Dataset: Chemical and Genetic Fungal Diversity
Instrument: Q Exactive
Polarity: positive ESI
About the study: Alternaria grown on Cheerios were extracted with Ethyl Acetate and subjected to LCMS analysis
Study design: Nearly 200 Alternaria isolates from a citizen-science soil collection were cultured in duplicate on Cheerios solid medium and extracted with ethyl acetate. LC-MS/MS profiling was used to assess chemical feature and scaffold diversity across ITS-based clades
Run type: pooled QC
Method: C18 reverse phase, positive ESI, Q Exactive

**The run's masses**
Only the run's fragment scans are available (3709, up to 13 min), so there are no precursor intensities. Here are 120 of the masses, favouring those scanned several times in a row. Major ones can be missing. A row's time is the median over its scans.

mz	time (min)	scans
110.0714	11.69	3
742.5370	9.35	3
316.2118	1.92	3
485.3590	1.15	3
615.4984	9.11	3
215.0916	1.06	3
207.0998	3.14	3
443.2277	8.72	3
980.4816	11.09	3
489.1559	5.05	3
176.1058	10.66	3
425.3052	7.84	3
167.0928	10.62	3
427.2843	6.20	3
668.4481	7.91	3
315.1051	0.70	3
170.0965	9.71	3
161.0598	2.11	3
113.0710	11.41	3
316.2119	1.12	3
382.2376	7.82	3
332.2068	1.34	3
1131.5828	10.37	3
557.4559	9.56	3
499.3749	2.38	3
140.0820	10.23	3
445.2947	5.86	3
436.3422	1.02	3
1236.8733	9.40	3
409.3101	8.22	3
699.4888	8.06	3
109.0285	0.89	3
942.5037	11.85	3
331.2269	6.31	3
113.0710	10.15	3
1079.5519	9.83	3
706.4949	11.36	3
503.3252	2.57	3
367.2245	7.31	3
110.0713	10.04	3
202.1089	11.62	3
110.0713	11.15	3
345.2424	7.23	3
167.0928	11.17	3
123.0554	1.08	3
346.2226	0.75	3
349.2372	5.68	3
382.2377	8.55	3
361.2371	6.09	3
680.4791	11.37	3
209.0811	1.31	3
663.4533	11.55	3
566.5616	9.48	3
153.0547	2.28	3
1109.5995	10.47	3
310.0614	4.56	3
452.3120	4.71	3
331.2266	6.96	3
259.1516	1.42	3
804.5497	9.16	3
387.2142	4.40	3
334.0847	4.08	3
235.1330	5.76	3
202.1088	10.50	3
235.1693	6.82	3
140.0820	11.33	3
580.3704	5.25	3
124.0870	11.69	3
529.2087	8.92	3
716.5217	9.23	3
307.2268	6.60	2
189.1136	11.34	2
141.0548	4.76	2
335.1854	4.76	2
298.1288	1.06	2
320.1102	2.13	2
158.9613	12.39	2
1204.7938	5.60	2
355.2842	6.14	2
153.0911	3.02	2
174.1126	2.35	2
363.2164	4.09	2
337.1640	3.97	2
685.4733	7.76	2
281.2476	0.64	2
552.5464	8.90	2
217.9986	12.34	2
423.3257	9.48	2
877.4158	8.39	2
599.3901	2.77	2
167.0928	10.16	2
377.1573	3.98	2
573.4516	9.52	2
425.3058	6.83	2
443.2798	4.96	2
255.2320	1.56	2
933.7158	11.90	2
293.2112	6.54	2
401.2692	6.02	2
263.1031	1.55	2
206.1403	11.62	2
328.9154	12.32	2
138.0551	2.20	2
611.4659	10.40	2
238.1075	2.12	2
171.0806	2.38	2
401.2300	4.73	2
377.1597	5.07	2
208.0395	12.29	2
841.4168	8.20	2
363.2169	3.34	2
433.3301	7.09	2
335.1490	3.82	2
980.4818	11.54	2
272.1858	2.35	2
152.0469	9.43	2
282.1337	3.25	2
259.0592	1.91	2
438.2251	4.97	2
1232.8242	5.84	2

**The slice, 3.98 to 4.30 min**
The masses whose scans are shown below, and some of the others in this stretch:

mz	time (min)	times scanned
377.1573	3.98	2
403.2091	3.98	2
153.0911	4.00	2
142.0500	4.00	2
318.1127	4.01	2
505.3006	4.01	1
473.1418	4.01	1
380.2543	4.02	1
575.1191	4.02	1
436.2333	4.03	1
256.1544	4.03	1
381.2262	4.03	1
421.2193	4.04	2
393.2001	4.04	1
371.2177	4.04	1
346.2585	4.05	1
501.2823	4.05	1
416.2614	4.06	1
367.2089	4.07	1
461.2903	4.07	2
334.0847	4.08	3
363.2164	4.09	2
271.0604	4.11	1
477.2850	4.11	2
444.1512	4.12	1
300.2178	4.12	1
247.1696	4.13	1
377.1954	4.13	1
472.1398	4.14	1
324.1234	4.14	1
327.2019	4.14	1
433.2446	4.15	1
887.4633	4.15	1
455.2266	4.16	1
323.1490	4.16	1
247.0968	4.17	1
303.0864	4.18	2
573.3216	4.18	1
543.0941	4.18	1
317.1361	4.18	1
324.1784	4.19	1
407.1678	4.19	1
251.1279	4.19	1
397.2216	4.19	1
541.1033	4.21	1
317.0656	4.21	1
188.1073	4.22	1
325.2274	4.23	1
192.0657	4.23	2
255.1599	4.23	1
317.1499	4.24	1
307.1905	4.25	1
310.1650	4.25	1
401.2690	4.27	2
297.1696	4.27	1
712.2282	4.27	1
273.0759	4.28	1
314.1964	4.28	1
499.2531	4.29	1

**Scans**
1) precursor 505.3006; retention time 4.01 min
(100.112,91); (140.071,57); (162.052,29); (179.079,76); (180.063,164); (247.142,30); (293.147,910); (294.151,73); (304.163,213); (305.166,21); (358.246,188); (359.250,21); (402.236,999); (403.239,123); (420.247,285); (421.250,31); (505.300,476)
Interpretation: C24H42N4NaO6+; most likely C24H42N4O6 as [M+Na]+. No structure assigned.
Chance of each structure for C24H42N4O6 [M+Na]+: 13% CCC(C)C(NC(=O)C1CCCN1C(C)=O)C(=O)N(C)C(C(=O)N(C)C(C)C(=O)O)C(C)CC (in silico); 87% something else
Peak formulas, by exact mass: 100.112 C6H14N+; 140.071 C7H10NO2+; 179.079 C7H12N2NaO2+; 180.063 C7H11NNaO3+; 293.147 C13H22N2NaO4+; 304.163 C14H23N3NaO3+; 358.246 C19H33N3NaO2+; 402.236 C20H33N3NaO4+; 420.247 C20H35N3NaO5+ (loss of C4H7NO); 505.300 C24H42N4NaO6+ (precursor)

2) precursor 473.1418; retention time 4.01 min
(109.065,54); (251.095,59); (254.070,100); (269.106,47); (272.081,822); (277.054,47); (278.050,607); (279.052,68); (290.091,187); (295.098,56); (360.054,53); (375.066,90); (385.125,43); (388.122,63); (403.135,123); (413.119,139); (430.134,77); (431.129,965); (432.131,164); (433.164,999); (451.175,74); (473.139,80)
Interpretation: The ion is C22H26NaO10+. A better scan would help confirm this.

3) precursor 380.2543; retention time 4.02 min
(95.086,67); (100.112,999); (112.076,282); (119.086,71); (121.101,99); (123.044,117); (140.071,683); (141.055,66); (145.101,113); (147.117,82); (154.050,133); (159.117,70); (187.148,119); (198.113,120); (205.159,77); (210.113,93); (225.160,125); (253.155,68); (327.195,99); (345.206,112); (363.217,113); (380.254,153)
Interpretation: C20H34N3O4+; most likely C20H33N3O4 as [M+H]+. No structure assigned.
Peak formulas, by exact mass: 95.086 C7H11+; 100.112 C6H14N+; 112.076 C6H10NO+; 119.086 C9H11+; 121.101 C9H13+; 123.044 C7H7O2+; 140.071 C7H10NO2+; 141.055 C7H9O3+; 145.101 C11H13+; 147.117 C11H15+; 154.050 C7H8NO3+; 159.117 C12H15+; 187.148 C14H19+; 198.113 C10H16NO3+; 205.159 C14H21O+; 210.113 C11H16NO3+; 225.160 C12H21N2O2+; 253.155 C13H21N2O3+; 380.254 C20H34N3O4+ (precursor)

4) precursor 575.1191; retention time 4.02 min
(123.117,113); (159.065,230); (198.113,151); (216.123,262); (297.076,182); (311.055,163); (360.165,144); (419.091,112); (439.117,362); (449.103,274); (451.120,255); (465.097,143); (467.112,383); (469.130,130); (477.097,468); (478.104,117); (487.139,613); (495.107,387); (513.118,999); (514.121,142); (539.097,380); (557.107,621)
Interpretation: C30H23O12+; most likely C30H22O12 as [M+H]+. No structure assigned.
Peak formulas, by exact mass: 159.065 C7H11O4+; 297.076 C17H13O5+; 311.055 C17H11O6+; 419.091 C27H15O5+; 439.117 C27H19O6+; 449.103 C28H17O6+; 465.097 C28H17O7+; 467.112 C28H19O7+; 477.097 C29H17O7+; 478.104 C29H18O7+•; 487.139 C28H23O8+ (loss of C2O4); 495.107 C29H19O8+ (loss of CH4O4); 513.118 C29H21O9+ (loss of CH2O3); 539.097 C30H19O10+ (loss of 2 H2O); 557.107 C30H21O11+ (loss of H2O)

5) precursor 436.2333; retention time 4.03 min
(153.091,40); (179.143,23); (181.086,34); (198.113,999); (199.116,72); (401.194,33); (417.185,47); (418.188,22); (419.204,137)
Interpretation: Tentative formulas, best first: C23H34NO7+, score 0.68. If right, neutral C23H30O7, [M+NH4]+. If C23H34NO7+: fragments: 198.113 C10H16NO3+, 153.091 C9H13O2+.

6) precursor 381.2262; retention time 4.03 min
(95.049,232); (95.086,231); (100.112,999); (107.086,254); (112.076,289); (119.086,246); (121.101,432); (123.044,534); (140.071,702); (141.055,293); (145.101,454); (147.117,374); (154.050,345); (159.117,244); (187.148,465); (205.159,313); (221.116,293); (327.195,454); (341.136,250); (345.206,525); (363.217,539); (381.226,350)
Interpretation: C21H33O6+; most likely C21H32O6 as [M+H]+. No structure assigned.
Peak formulas, by exact mass: 95.049 C6H7O+; 95.086 C7H11+; 107.086 C8H11+; 119.086 C9H11+; 121.101 C9H13+; 123.044 C7H7O2+; 141.055 C7H9O3+; 145.101 C11H13+; 147.117 C11H15+; 159.117 C12H15+; 187.148 C14H19+; 205.159 C14H21O+; 221.116 C13H17O3+; 327.195 C21H27O3+ (loss of 3 H2O); 345.206 C21H29O4+ (loss of 2 H2O); 363.217 C21H31O5+ (loss of H2O); 381.226 C21H33O6+ (precursor)

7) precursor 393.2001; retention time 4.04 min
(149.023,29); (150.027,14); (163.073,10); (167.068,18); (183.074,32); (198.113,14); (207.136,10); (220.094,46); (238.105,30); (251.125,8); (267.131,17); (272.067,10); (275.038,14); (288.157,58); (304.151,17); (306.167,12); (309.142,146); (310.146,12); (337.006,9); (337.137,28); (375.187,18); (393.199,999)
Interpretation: C18H30N2NaO6+; most likely C18H30N2O6 as [M+Na]+. No structure assigned. A better scan would help confirm this.
Chance of each structure for C18H30N2O6 [M+Na]+: 6% CC(C)OCCOCc1ccc(OCC(O)CN(N=O)C(C)C)cc1O (in silico); 3% CC(C)OCCOCc1ccc(OCC(O)CN(N=O)C(C)C)c(O)c1 (in silico); 3% CC(CO)OCCOCc1ccc(OCC(O)CN(N=O)C(C)C)cc1 (in silico); 88% something else
Peak formulas, by exact mass: 149.023 C8H5O3+; 163.073 C8H12NaO2+; 167.068 C7H12NaO3+; 183.074 C6H12N2NaO3+; 198.113 C10H16NO3+; 207.136 C11H20NaO2+; 220.094 C10H15NNaO3+; 238.105 C10H17NNaO4+; 251.125 C12H20NaO4+; 267.131 C11H20N2NaO4+; 288.157 C15H23NNaO3+; 304.151 C15H23NNaO4+ (loss of C3H7NO2); 306.167 C15H25NNaO4+ (loss of C3H5NO2); 309.142 C13H22N2NaO5+ (loss of C5H8O); 337.137 C14H22N2NaO6+ (loss of C4H8); 393.199 C18H30N2NaO6+ (precursor)

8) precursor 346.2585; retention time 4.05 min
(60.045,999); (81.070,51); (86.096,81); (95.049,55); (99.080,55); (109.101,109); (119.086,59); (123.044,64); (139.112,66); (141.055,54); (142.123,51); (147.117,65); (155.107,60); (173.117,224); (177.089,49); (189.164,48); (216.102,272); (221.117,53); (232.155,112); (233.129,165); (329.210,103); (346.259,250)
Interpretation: Best ion formula, uncertain: C18H36NO5+.
Peak formulas, by exact mass: 60.045 C2H6NO+; 81.070 C6H9+; 86.096 C5H12N+; 95.049 C6H7O+; 99.080 C6H11O+; 109.101 C8H13+; 119.086 C9H11+; 123.044 C7H7O2+; 139.112 C9H15O+; 141.055 C7H9O3+; 142.123 C8H16NO+; 147.117 C11H15+; 155.107 C9H15O2+; 173.117 C9H17O3+; 189.164 C14H21+; 232.155 C11H22NO4+; 346.259 C18H36NO5+ (precursor)

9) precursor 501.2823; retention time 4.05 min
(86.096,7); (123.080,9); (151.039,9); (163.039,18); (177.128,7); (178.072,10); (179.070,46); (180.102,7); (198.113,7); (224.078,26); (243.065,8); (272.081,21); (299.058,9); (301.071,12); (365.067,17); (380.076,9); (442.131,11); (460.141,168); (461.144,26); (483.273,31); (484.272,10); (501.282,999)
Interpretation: Best ion formula, uncertain: C27H42NaO7+. A better scan would help confirm this.

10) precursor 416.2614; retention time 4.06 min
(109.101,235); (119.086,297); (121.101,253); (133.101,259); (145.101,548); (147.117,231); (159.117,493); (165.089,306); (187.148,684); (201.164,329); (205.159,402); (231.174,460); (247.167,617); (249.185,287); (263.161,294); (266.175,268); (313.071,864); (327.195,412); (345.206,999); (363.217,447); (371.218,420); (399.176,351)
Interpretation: Best ion formula, uncertain: C19H39NNaO7+. This ion alone may not settle the call.
Peak formulas, by exact mass: 109.101 C8H13+; 119.086 C9H11+; 121.101 C9H13+; 133.101 C10H13+; 145.101 C11H13+; 147.117 C11H15+; 159.117 C12H15+; 165.089 C8H14NaO2+; 187.148 C14H19+; 201.164 C15H21+; 205.159 C14H21O+; 231.174 C16H23O+; 249.185 C16H25O2+

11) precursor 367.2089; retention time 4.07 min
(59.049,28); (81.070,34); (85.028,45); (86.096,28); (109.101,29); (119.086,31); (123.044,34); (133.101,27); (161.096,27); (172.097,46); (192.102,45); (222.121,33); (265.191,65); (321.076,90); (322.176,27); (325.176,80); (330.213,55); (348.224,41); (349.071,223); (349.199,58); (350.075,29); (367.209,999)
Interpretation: Precursor loses H2O to 349.199. By mass alone: 172.097 C8H14NO3+, 133.101 C10H13+, 123.044 C7H7O2+, 119.086 C9H11+, 109.101 C8H13+, 86.096 C5H12N+, 85.028 C4H5O2+, 81.070 C6H9+, 59.049 C3H7O+.

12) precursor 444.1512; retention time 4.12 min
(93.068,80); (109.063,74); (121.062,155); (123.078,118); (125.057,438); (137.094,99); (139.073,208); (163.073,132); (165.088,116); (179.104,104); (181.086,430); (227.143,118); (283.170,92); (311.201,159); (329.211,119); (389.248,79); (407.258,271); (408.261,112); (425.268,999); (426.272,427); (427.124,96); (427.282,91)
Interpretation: Best ion formula, uncertain: C20H30NO6S2+. This ion alone may not settle the call. Much of the strong signal is not assigned to this ion.

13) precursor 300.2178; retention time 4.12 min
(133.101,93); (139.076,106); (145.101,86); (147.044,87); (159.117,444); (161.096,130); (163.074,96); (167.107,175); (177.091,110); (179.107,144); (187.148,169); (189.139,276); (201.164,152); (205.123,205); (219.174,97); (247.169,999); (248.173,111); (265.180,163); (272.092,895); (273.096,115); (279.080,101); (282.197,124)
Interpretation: Best ion formula, uncertain: C16H30NO4+.
Peak formulas, by exact mass: 133.101 C10H13+; 139.076 C8H11O2+; 145.101 C11H13+; 147.044 C9H7O2+; 159.117 C12H15+; 161.096 C11H13O+; 167.107 C10H15O2+; 187.148 C14H19+; 201.164 C15H21+; 205.123 C13H17O2+; 219.174 C15H23O+; 247.169 C16H23O2+ (loss of 2 H2O + NH3); 265.180 C16H25O3+ (loss of H2O + NH3)

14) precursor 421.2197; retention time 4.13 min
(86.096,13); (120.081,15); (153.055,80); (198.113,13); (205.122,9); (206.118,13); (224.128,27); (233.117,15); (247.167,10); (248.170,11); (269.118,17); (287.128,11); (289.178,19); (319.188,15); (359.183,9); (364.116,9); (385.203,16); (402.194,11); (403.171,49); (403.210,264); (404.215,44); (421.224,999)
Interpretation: Precursor loses H2O to 403.210. By mass alone: 153.055 C8H9O3+, 120.081 C8H10N+.

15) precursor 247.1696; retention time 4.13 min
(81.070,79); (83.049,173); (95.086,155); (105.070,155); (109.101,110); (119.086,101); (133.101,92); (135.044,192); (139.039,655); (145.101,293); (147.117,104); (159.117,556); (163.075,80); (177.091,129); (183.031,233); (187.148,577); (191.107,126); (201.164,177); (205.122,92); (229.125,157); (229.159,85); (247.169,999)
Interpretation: The ion is C16H23O2+.
Peak formulas, by exact mass: 81.070 C6H9+; 83.049 C5H7O+; 95.086 C7H11+; 105.070 C8H9+; 109.101 C8H13+; 119.086 C9H11+; 133.101 C10H13+; 135.044 C8H7O2+; 145.101 C11H13+; 147.117 C11H15+; 159.117 C12H15+ (loss of C4H8O2); 163.075 C10H11O2+ (loss of C6H12); 177.091 C11H13O2+ (loss of C5H10); 187.148 C14H19+ (loss of C2H4O2); 191.107 C12H15O2+ (loss of C4H8); 201.164 C15H21+ (loss of CH2O2); 205.122 C13H17O2+ (loss of C3H6); 229.159 C16H21O+ (loss of H2O); 247.169 C16H23O2+ (precursor)

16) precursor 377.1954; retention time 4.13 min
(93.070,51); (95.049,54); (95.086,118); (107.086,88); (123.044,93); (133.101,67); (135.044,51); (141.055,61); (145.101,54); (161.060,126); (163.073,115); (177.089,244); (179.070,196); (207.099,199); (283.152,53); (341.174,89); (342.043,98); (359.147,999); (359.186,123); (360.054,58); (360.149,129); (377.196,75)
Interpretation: Best ion formula, uncertain: C21H29O6+. Much of the strong signal is not assigned to this ion.

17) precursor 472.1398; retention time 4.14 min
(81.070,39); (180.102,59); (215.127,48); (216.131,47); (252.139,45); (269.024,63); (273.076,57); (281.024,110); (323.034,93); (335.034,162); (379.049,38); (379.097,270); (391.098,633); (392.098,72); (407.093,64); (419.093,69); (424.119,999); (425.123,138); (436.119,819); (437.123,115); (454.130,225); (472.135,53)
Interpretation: Precursor loses H2O to 454.130, 2 H2O to 436.119.

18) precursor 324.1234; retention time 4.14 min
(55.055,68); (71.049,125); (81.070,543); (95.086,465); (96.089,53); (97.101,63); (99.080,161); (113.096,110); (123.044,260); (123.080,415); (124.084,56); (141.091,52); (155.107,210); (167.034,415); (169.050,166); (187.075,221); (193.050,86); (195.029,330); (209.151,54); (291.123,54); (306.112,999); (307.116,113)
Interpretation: The ion is C19H18NO4+. A better scan would help confirm this.
Peak formulas, by exact mass: 55.055 C4H7+; 71.049 C4H7O+; 81.070 C6H9+; 95.086 C7H11+; 99.080 C6H11O+; 123.044 C7H7O2+; 123.080 C8H11O+; 167.034 C8H7O4+; 169.050 C8H9O4+; 187.075 C12H11O2+; 193.050 C10H9O4+; 306.112 C19H16NO3+ (loss of H2O)

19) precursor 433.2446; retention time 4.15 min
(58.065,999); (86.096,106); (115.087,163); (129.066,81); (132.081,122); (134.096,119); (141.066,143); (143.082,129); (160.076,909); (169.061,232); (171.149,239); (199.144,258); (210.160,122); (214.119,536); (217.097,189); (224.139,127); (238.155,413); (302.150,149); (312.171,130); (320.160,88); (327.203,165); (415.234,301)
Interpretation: [M+H]+ of C22H32N4O5; a weak lead is CC(C)CC1NC(=O)C(C)N(C)C(=O)CNC(=O)C(C(O)c2ccccc2)N(C)C1=O or something close to it. Likely class: Carboxylic acids and derivatives.
Peak formulas, by exact mass: 58.065 C3H8N+; 86.096 C5H12N+; 115.087 C5H11N2O+; 129.066 C5H9N2O2+; 132.081 C9H10N+; 134.096 C9H12N+; 141.066 C6H9N2O2+; 143.082 C6H11N2O2+; 160.076 C10H10NO+; 169.061 C7H9N2O3+; 171.149 C9H19N2O+; 199.144 C10H19N2O2+; 210.160 C11H20N3O+; 214.119 C9H16N3O3+; 217.097 C12H13N2O2+; 224.139 C11H18N3O2+; 238.155 C12H20N3O2+; 302.150 C16H20N3O3+; 312.171 C18H22N3O2+; 320.160 C16H22N3O4+; 327.203 C15H27N4O4+; 415.234 C22H31N4O4+ (loss of H2O)

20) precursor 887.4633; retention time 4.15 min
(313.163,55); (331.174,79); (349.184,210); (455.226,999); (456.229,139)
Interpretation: Elutes with scan 19, and together they fit one molecule, C22H32N4O5, as [M+H]+ there and [2M+Na]+ here. [2M+Na]+ of C22H32N4O5; a weak lead is CC(C)CC1NC(=O)C(C)N(C)C(=O)CNC(=O)C(C(O)c2ccccc2)N(C)C1=O or something close to it. This ion alone may not settle the call.

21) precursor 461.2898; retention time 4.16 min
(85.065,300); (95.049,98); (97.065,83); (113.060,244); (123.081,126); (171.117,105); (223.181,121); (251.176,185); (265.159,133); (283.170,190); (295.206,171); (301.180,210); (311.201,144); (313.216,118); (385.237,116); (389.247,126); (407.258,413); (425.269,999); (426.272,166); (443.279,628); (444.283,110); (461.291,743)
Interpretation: C27H41O6+; most likely C27H40O6 as [M+H]+. No structure assigned.
Peak formulas, by exact mass: 85.065 C5H9O+; 95.049 C6H7O+; 97.065 C6H9O+; 113.060 C6H9O2+; 123.081 C8H11O+; 171.117 C13H15+; 283.170 C19H23O2+; 295.206 C21H27O+; 301.180 C19H25O3+; 311.201 C21H27O2+; 313.216 C21H29O2+; 385.237 C24H33O4+ (loss of C3H8O2); 389.247 C27H33O2+; 407.258 C27H35O3+ (loss of 3 H2O); 425.269 C27H37O4+ (loss of 2 H2O); 443.279 C27H39O5+ (loss of H2O); 461.291 C27H41O6+ (precursor)

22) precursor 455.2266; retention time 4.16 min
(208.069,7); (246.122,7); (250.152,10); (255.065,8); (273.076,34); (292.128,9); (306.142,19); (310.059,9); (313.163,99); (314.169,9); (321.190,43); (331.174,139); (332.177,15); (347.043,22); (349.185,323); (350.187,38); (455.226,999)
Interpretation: Elutes with scan 19, and together they fit one molecule, C22H32N4O5, as [M+H]+ there and [M+Na]+ here. [M+Na]+ of C22H32N4O5; a weak lead is CC(C)CC1NC(=O)C(C)N(C)C(=O)CNC(=O)C(C(O)c2ccccc2)N(C)C1=O or something close to it.
Peak formulas, by exact mass: 273.076 C15H13O5+; 306.142 C13H21N3NaO4+; 313.163 C15H22N4NaO2+; 321.190 C14H26N4NaO3+; 331.174 C15H24N4NaO3+; 349.185 C15H26N4NaO4+; 455.226 C22H32N4NaO5+ (precursor)

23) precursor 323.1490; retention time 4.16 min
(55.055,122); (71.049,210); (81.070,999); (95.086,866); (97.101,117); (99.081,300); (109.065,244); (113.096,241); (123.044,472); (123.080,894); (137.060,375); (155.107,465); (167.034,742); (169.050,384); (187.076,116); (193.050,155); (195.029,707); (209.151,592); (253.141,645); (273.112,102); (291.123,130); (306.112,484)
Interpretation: Likely COC1CCCC(C)OC(=O)Cc2cc(O)cc(O)c2C(=O)C1 or a close isomer (C17H22O6, [M+H]+).
Chance of each structure for C17H22O6 [M+H]+: 37% COC1CCCC(C)OC(=O)Cc2cc(O)cc(O)c2C(=O)C1; 5% COC1CCC(=O)c2c(O)cc(O)cc2CC(=O)OC(C)CC1; 3% 7-methoxyresorcylide, COC1CCCC(C)OC(=O)c2c(O)cc(O)cc2CC(=O)C1; 55% something else
Peak formulas, by exact mass: 55.055 C4H7+; 71.049 C4H7O+; 81.070 C6H9+; 95.086 C7H11+; 97.101 C7H13+; 99.081 C6H11O+; 109.065 C7H9O+; 113.096 C7H13O+; 123.044 C7H7O2+; 123.080 C8H11O+; 137.060 C8H9O2+; 155.107 C9H15O2+; 167.034 C8H7O4+; 169.050 C8H9O4+; 187.076 C12H11O2+; 193.050 C10H9O4+; 195.029 C9H7O5+; 273.112 C16H17O4+; 291.123 C16H19O5+ (loss of CH4O)

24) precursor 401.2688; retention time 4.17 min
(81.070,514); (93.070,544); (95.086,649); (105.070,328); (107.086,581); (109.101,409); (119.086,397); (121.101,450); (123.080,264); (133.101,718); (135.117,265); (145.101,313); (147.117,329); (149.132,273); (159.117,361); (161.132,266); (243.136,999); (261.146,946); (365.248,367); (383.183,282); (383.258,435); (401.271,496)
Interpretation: The ion is C25H37O4+.
Peak formulas, by exact mass: 81.070 C6H9+; 93.070 C7H9+; 95.086 C7H11+; 105.070 C8H9+; 107.086 C8H11+; 109.101 C8H13+; 119.086 C9H11+; 121.101 C9H13+; 123.080 C8H11O+; 133.101 C10H13+; 135.117 C10H15+; 145.101 C11H13+; 147.117 C11H15+; 149.132 C11H17+; 159.117 C12H15+; 161.132 C12H17+; 365.248 C25H33O2+ (loss of 2 H2O); 383.258 C25H35O3+ (loss of H2O); 401.271 C25H37O4+ (precursor)

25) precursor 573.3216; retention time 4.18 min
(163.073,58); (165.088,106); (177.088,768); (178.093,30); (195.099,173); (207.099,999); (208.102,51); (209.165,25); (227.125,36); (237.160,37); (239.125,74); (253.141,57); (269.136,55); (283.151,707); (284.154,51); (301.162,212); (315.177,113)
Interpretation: Best ion formula, uncertain: C36H45O6+. This ion alone may not settle the call. Much of the strong signal is not assigned to this ion.

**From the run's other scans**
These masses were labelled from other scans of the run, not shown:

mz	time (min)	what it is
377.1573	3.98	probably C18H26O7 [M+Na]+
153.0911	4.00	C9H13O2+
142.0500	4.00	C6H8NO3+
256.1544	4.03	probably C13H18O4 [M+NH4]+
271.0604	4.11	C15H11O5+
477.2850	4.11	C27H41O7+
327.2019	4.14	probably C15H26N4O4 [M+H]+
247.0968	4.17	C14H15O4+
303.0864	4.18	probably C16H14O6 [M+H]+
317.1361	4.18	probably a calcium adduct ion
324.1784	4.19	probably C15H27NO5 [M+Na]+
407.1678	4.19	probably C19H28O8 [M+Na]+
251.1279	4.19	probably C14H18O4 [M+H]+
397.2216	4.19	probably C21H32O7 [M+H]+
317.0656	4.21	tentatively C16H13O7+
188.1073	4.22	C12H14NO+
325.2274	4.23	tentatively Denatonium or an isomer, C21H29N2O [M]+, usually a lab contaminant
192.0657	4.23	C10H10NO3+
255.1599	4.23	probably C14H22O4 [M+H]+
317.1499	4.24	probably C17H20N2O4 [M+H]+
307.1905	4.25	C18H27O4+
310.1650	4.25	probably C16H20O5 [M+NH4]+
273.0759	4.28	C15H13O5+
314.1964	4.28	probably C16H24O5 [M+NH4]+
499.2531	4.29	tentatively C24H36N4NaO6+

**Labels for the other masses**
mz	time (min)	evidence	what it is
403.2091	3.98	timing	probably [M+Na]+ of the molecule that gives 381.2262 (C21H32O6)
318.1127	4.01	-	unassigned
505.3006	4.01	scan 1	probably C24H42N4O6 [M+Na]+
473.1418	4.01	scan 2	probably C22H26NaO10+
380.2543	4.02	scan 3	probably C20H33N3O4 [M+H]+
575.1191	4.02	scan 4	probably C30H22O12 [M+H]+
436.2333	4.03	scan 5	unassigned
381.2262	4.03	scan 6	probably C21H32O6 [M+H]+
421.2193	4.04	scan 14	unassigned
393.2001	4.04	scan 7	probably C18H30N2O6 [M+Na]+
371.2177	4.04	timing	probably [M+H]+ of the molecule that gives 393.2001 (C18H30N2O6)
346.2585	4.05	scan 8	tentatively C18H36NO5+
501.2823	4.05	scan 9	tentatively C27H42NaO7+
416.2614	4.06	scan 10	tentatively C19H39NNaO7+
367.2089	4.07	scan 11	unassigned
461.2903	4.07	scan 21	probably C27H40O6 [M+H]+
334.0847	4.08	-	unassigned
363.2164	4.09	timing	probably [M+H-H2O]+ of the molecule that gives 381.2262 (C21H32O6)
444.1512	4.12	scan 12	tentatively C20H30NO6S2+ (the spectrum may be mixed)
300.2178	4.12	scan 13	tentatively C16H30NO4+
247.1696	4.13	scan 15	C16H23O2+
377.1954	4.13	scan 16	tentatively C21H29O6+ (the spectrum may be mixed)
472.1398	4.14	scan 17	unassigned
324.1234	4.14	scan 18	probably C19H18NO4+
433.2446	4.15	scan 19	tentatively CC(C)CC1NC(=O)C(C)N(C)C(=O)CNC(=O)C(C(O)c2ccccc2)N(C)C1=O or an isomer, C22H32N4O5 [M+H]+
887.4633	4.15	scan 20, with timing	probably [2M+Na]+ of the molecule that gives 433.2446 (C22H32N4O5)
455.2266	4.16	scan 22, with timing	probably [M+Na]+ of the molecule that gives 433.2446 (C22H32N4O5)
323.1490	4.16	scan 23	likely COC1CCCC(C)OC(=O)Cc2cc(O)cc(O)c2C(=O)C1 or an isomer, C17H22O6 [M+H]+
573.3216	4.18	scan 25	tentatively C36H45O6+ (the spectrum may be mixed)
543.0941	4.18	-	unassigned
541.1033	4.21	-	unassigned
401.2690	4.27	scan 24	C25H37O4+
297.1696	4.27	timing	probably [M+H]+ of the molecule that gives 314.1964 (C16H24O5)
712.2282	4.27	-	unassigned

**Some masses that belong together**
- At 4.03 min, 3 masses probably come from one molecule, C21H32O6: 381.2262 [M+H]+, 403.2091 [M+Na]+ and 363.2164 [M+H-H2O]+.
- At 4.04 min, 2 masses probably come from one molecule, C18H30N2O6: 393.2001 [M+Na]+ and 371.2177 [M+H]+.
- At 4.15 min, 3 masses probably come from one molecule, tentatively CC(C)CC1NC(=O)C(C)N(C)C(=O)CNC(=O)C(C(O)c2ccccc2)N(C)C1=O or an isomer (C22H32N4O5): 433.2446 [M+H]+, 455.2266 [M+Na]+ and 887.4633 [2M+Na]+.
- At 4.28 min, 2 masses probably come from one molecule, C16H24O5: 314.1964 [M+NH4]+ and 297.1696 [M+H]+.